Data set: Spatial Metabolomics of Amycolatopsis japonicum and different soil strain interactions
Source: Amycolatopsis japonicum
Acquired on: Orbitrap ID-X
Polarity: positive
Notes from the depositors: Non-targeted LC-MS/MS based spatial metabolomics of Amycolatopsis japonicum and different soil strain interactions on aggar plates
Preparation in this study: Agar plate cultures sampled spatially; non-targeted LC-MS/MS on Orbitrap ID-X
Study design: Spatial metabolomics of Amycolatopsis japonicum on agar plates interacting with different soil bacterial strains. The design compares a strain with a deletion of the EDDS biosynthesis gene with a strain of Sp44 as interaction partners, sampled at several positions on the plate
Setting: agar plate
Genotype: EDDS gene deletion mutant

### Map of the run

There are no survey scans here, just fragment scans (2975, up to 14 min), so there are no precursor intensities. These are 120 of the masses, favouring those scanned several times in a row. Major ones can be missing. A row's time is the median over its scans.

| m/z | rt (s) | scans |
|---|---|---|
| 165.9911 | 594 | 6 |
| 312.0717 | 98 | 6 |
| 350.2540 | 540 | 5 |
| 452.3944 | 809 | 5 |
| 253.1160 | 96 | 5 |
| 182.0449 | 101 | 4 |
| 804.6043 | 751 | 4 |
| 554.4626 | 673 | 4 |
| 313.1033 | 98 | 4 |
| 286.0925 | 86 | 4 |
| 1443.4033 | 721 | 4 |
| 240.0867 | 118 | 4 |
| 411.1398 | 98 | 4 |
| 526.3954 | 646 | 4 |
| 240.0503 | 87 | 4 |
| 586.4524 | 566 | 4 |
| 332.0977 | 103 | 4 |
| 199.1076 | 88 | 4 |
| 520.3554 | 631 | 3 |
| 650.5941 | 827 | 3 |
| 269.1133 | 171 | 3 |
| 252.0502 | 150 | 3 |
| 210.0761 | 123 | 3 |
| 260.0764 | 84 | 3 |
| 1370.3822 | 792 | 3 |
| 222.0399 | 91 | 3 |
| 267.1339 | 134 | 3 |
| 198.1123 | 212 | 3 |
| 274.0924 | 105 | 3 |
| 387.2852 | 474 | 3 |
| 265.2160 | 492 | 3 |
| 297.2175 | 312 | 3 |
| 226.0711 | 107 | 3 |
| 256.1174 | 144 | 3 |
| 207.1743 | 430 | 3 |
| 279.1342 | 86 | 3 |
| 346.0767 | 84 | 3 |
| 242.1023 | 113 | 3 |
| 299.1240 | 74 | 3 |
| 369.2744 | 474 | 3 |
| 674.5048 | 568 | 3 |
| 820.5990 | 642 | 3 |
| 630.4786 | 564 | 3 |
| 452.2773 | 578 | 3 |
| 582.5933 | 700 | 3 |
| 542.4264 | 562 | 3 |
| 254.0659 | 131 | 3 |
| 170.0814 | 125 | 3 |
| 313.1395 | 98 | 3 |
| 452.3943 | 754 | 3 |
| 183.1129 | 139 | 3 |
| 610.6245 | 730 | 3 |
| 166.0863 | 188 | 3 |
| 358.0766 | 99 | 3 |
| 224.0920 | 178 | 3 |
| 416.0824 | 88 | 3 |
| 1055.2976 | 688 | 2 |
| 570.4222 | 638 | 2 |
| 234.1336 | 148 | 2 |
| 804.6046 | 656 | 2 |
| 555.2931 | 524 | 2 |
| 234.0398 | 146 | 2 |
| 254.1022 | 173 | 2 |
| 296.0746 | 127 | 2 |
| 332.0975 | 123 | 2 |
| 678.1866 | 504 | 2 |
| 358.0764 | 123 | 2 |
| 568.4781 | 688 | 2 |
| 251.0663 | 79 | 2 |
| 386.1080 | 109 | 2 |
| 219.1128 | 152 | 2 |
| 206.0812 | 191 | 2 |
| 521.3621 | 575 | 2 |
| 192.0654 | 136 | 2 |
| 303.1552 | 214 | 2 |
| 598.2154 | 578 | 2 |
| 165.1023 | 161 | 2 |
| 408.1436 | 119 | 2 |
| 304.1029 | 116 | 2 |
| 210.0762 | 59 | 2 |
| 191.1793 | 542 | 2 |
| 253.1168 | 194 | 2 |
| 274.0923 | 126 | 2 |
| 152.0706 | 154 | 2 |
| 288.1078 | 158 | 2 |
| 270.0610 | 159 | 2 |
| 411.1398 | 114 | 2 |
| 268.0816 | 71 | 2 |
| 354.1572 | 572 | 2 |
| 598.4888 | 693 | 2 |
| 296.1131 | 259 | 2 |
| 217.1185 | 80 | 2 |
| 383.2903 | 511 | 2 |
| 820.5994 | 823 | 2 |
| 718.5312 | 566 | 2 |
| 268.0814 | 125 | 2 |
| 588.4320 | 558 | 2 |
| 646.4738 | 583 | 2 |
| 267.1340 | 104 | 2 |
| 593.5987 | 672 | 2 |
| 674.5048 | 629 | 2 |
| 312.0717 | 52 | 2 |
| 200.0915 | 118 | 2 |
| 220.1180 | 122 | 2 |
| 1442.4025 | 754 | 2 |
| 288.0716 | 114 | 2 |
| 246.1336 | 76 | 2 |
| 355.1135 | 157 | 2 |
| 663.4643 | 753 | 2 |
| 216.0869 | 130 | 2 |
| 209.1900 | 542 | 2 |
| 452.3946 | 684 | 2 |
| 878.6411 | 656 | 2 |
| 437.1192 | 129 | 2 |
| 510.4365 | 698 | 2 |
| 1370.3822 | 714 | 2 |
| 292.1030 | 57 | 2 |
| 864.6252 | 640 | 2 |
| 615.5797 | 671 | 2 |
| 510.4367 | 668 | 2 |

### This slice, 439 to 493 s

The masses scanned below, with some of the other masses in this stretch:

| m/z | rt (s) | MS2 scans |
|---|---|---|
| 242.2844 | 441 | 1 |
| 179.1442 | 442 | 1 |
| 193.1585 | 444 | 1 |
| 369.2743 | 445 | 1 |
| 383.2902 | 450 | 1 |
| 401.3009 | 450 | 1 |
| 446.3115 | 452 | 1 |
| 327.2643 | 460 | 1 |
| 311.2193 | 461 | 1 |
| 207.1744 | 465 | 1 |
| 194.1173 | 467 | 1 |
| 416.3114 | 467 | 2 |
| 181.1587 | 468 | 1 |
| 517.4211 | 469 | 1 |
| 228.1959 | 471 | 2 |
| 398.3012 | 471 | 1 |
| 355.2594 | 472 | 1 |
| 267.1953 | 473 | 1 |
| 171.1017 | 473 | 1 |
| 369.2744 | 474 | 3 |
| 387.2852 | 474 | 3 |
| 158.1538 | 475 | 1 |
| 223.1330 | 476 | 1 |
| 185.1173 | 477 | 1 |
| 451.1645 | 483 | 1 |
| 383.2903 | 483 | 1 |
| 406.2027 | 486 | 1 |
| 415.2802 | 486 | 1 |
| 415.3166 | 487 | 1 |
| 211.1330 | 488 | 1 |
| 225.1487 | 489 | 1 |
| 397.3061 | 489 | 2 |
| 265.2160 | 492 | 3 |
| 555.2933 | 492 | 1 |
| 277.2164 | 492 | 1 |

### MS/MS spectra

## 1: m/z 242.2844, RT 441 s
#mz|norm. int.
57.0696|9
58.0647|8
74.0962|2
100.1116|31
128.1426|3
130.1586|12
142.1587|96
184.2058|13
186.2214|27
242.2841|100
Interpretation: Level 2: Tetrabutylammonium | C16H36N | [M]+ | C(CC)C[N+](CCCC)(CCCC)CCCC.
Annotated peaks:
242.2841: precursor
186.2214: C12H28N+ (loss of C4H8)
184.2058: C12H26N+ (loss of C4H10)
142.1587: C9H20N+
130.1586: C8H20N+
128.1426: C8H18N+
100.1116: C6H14N+
74.0962: C4H12N+

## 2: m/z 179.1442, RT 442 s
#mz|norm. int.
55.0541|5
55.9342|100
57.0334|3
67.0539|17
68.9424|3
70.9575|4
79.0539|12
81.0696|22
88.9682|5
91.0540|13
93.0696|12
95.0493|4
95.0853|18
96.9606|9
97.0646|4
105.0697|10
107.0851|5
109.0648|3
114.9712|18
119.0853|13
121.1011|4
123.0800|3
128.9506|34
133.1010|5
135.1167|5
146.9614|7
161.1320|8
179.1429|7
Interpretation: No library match. No formula scored well. Low-mass fragments fit 161.1320 C12H17+, 135.1167 C10H15+, 133.1010 C10H13+, 119.0853 C9H11+, 105.0697 C8H9+, 95.0853 C7H11+, 93.0696 C7H9+, 91.0540 C7H7+, 81.0696 C6H9+, 79.0539 C6H7+, 67.0539 C5H7+, 55.0541 C4H7+.

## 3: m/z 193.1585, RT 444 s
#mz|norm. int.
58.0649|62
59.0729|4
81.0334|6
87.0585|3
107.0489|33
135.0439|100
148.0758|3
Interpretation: The ion is C13H21O+. This scan alone may not settle the call. Much of the strong signal is not assigned to this ion.

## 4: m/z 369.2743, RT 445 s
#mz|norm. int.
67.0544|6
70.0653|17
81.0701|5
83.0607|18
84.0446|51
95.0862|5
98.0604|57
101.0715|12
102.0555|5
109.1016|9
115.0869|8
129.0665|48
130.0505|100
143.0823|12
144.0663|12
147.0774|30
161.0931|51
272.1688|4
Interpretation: Likely formula C20H36N2O4 ([M+H]+, ion C20H37N2O4+). Confidence 0.88.
Annotated peaks:
143.0823: C6H11N2O2+
130.0505: C5H8NO3+
129.0665: C5H9N2O2+
115.0869: C5H11N2O+
109.1016: C8H13+
102.0555: C4H8NO2+
101.0715: C4H9N2O+
98.0604: C5H8NO+
95.0862: C7H11+
84.0446: C4H6NO+
83.0607: C4H7N2+
81.0701: C6H9+
70.0653: C4H8N+
67.0544: C5H7+

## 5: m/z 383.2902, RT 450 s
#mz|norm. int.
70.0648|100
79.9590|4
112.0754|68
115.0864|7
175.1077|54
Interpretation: Likely formula C21H38N2O4 ([M+H]+, ion C21H39N2O4+). Confidence 0.87.
Annotated peaks:
175.1077: C7H15N2O3+
115.0864: C5H11N2O+
112.0754: C6H10NO+
70.0648: C4H8N+

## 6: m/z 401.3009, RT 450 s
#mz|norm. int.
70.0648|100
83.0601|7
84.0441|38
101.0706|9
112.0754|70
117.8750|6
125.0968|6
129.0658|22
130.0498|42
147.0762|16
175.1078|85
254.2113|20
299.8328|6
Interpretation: Best formula C21H40N2O5 as [M+H]+; not identified further.
Annotated peaks:
254.2113: C15H28NO2+
175.1078: C7H15N2O3+
147.0762: C5H11N2O3+
130.0498: C5H8NO3+
129.0658: C5H9N2O2+
125.0968: C8H13O+
112.0754: C6H10NO+
101.0706: C4H9N2O+
84.0441: C4H6NO+
83.0601: C4H7N2+
70.0648: C4H8N+

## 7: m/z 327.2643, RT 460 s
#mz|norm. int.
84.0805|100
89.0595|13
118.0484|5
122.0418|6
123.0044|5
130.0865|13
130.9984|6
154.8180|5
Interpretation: The ion is C18H35N2O3+. Confidence 0.99.
Annotated peaks:
130.0865: C6H12NO2+
84.0805: C5H10N+

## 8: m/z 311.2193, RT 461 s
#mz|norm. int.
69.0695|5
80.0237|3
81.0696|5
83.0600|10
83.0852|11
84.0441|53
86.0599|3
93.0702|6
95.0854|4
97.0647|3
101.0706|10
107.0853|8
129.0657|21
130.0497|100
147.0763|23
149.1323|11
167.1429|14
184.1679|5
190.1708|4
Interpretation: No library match. No formula scored well. Low-mass fragments fit 107.0853 C8H11+, 101.0706 C4H9N2O+, 93.0702 C7H9+, 84.0441 C4H6NO+, 83.0852 C6H11+, 83.0600 C4H7N2+, 69.0695 C5H9+.

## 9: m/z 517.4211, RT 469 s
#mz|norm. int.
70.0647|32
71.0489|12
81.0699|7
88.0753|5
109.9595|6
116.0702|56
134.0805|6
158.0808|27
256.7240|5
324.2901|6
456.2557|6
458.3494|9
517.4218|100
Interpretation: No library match. Tentative formulas, best first: C28H57N2O6+ 0.80. Under C28H57N2O6+: peaks explained: 324.2901 C20H38NO2+, 158.0808 C7H12NO3+, 134.0805 C5H12NO3+, 116.0702 C5H10NO2+, 88.0753 C4H10NO+, 81.0699 C6H9+, 71.0489 C4H7O+, 70.0647 C4H8N+.

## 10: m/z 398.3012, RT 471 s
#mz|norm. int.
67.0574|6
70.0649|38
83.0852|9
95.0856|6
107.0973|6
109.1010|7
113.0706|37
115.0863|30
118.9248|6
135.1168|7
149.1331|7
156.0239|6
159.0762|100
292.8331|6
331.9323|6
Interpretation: Likely formula C21H39N3O4 ([M+H]+, ion C21H40N3O4+). Confidence 0.98.
Annotated peaks:
159.0762: C6H11N2O3+
149.1331: C11H17+
135.1168: C10H15+
115.0863: C5H11N2O+
113.0706: C5H9N2O+
109.1010: C8H13+
95.0856: C7H11+
83.0852: C6H11+
70.0649: C4H8N+

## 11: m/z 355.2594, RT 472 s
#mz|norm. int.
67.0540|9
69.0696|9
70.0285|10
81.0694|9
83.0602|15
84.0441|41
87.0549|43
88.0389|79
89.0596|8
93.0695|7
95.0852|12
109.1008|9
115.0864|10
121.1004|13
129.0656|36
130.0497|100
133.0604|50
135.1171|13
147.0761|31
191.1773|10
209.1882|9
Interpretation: A weak lead: FA 15:1 amide of asparagine, C19H34N2O4, [M+H]+. Confidence 0.66.
Annotated peaks:
147.0761: C5H11N2O3+
135.1171: C10H15+
133.0604: C4H9N2O3+
130.0497: C5H8NO3+
129.0656: C5H9N2O2+
121.1004: C9H13+
115.0864: C5H11N2O+
109.1008: C8H13+
95.0852: C7H11+
93.0695: C7H9+
88.0389: C3H6NO2+
87.0549: C3H7N2O+
84.0441: C4H6NO+
83.0602: C4H7N2+
81.0694: C6H9+
70.0285: C3H4NO+
69.0696: C5H9+
67.0540: C5H7+

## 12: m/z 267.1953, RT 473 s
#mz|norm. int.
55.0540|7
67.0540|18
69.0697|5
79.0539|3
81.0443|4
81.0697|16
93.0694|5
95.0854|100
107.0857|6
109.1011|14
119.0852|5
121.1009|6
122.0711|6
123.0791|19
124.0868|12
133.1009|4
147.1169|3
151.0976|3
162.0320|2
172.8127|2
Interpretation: The ion is C16H27O3+. Confidence 0.99.
Annotated peaks:
133.1009: C10H13+
121.1009: C9H13+
119.0852: C9H11+
109.1011: C8H13+
107.0857: C8H11+
95.0854: C7H11+
93.0694: C7H9+
81.0697: C6H9+
69.0697: C5H9+
67.0540: C5H7+
55.0540: C4H7+

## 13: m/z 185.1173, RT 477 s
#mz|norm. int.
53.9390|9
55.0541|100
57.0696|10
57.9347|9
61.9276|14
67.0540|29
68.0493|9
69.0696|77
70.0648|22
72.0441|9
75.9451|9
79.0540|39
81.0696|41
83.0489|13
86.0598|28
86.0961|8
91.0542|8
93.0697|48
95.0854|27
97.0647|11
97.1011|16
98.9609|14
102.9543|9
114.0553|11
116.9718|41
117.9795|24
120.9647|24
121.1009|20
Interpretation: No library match. No formula scored well. Losses from the precursor: CH2O2 + H2O to 121.1009. Low-mass fragments fit 121.1009 C9H13+, 114.0553 C5H8NO2+, 97.1011 C7H13+, 97.0647 C6H9O+, 95.0854 C7H11+, 93.0697 C7H9+, 83.0489 C5H7O+, 81.0696 C6H9+, 79.0540 C6H7+, 69.0696 C5H9+, 67.0540 C5H7+, 57.0696 C4H9+, 55.0541 C4H7+.

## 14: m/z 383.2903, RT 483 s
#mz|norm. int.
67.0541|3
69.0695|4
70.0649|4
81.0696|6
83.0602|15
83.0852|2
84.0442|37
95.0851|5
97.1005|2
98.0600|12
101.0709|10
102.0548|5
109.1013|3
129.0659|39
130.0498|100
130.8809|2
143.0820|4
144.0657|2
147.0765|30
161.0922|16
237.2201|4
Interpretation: C21H38N2O4, seen as [M+H]+: FA 16:1 amide of glutamine.
Annotated peaks:
147.0765: C5H11N2O3+
130.0498: C5H8NO3+
129.0659: C5H9N2O2+
109.1013: C8H13+
102.0548: C4H8NO2+
101.0709: C4H9N2O+
97.1005: C7H13+
95.0851: C7H11+
84.0442: C4H6NO+
83.0852: C6H11+
83.0602: C4H7N2+
81.0696: C6H9+
69.0695: C5H9+
67.0541: C5H7+

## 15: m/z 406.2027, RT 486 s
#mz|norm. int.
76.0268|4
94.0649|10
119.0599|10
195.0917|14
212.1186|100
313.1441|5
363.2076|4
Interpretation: The ion is C26H24N5+. Confidence 0.98. Likely class: Benzene and substituted derivatives.
Annotated peaks:
313.1441: C20H17N4+ (loss of C6H7N)
212.1186: C13H14N3+
195.0917: C13H11N2+
119.0599: C7H7N2+
94.0649: C6H8N+

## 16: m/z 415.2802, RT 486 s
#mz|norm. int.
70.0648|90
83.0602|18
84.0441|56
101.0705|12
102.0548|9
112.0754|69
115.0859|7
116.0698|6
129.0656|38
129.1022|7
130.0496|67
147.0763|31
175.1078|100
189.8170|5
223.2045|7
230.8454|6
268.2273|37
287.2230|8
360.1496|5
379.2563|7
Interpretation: Tentatively NC(=O)CCC(NC(=O)CCCCCCCCCCCCCCC(=O)O)C(=O)O or a related isomer (C21H38N2O6, [M+H]+). Confidence 0.52.
Annotated peaks:
268.2273: C16H30NO2+
223.2045: C15H27O+
175.1078: C7H15N2O3+
147.0763: C5H11N2O3+
130.0496: C5H8NO3+
129.1022: C6H13N2O+
129.0656: C5H9N2O2+
116.0698: C5H10NO2+
115.0859: C5H11N2O+
112.0754: C6H10NO+
102.0548: C4H8NO2+
101.0705: C4H9N2O+
84.0441: C4H6NO+
83.0602: C4H7N2+
70.0648: C4H8N+
Structure candidates for C21H38N2O6 [M+H]+, most likely first:
NC(=O)CCC(NC(=O)CCCCCCCCCCCCCCC(=O)O)C(=O)O 40%
other 60%

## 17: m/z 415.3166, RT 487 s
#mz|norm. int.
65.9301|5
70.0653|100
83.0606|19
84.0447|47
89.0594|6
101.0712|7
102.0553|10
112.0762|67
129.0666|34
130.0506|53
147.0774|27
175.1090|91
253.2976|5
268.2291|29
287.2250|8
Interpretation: Best ion formula, uncertain: C22H43N2O5+. Confidence 0.51.
Annotated peaks:
130.0506: C5H8NO3+
129.0666: C5H9N2O2+
112.0762: C6H10NO+
102.0553: C4H8NO2+
101.0712: C4H9N2O+
84.0447: C4H6NO+
83.0606: C4H7N2+
70.0653: C4H8N+

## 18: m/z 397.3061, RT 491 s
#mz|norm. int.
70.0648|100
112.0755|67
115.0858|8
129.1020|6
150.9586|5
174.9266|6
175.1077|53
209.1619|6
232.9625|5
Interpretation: Likely formula C22H40N2O4 ([M+H]+, ion C22H41N2O4+). Confidence 0.89.
Annotated peaks:
175.1077: C7H15N2O3+
129.1020: C6H13N2O+
115.0858: C5H11N2O+
112.0755: C6H10NO+
70.0648: C4H8N+

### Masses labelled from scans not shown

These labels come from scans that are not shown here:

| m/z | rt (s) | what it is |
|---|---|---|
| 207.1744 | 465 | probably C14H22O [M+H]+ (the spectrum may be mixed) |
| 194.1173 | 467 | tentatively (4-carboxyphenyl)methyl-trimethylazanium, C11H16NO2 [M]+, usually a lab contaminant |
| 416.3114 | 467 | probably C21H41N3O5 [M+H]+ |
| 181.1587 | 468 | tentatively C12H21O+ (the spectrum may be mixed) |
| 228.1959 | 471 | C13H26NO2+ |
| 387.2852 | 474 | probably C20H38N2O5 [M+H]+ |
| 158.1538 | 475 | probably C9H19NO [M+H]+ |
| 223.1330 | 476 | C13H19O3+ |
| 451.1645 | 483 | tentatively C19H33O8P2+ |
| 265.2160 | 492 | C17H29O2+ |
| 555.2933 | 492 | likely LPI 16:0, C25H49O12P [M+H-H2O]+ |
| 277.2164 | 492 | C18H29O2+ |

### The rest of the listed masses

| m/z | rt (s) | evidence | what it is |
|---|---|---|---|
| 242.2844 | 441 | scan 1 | putatively Tetrabutylammonium, C16H36N [M]+, usually a lab contaminant |
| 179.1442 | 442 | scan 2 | unlabelled |
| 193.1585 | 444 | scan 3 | probably C13H21O+ (the spectrum may be mixed) |
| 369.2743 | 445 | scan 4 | probably C20H36N2O4 [M+H]+ |
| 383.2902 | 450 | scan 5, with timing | probably [M+H-H2O]+ of the molecule that gives 401.3009 (C21H40N2O5) |
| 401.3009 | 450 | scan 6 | probably C21H40N2O5 [M+H]+ |
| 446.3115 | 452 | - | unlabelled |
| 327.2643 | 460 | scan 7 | C18H35N2O3+ |
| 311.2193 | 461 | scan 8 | unlabelled |
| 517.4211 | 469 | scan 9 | unlabelled |
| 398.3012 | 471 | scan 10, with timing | probably [M+H-H2O]+ of the molecule that gives 416.3114 (C21H41N3O5) |
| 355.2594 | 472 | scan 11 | tentatively FA 15:1 amide of asparagine, C19H34N2O4 [M+H]+ |
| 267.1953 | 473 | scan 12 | C16H27O3+ |
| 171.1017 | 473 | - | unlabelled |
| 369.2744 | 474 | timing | probably [M+H-H2O]+ of the molecule that gives 387.2852 (C20H38N2O5) |
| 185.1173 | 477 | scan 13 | unlabelled |
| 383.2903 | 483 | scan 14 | putatively FA 16:1 amide of glutamine, C21H38N2O4 [M+H]+ |
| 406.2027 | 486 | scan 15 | C26H24N5+ |
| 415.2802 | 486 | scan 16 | tentatively NC(=O)CCC(NC(=O)CCCCCCCCCCCCCCC(=O)O)C(=O)O or an isomer, C21H38N2O6 [M+H]+ |
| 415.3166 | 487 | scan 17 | tentatively C22H43N2O5+ |
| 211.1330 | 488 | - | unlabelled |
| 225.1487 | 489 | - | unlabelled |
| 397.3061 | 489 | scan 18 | probably C22H40N2O4 [M+H]+ |

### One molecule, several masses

- At 450 s, 2 masses probably come from one molecule, C21H40N2O5: 401.3009 [M+H]+ and 383.2902 [M+H-H2O]+.
- At 467 s, 2 masses probably come from one molecule, C21H41N3O5: 416.3114 [M+H]+ and 398.3012 [M+H-H2O]+.
- At 474 s, 2 masses probably come from one molecule, C20H38N2O5: 387.2852 [M+H]+ and 369.2744 [M+H-H2O]+.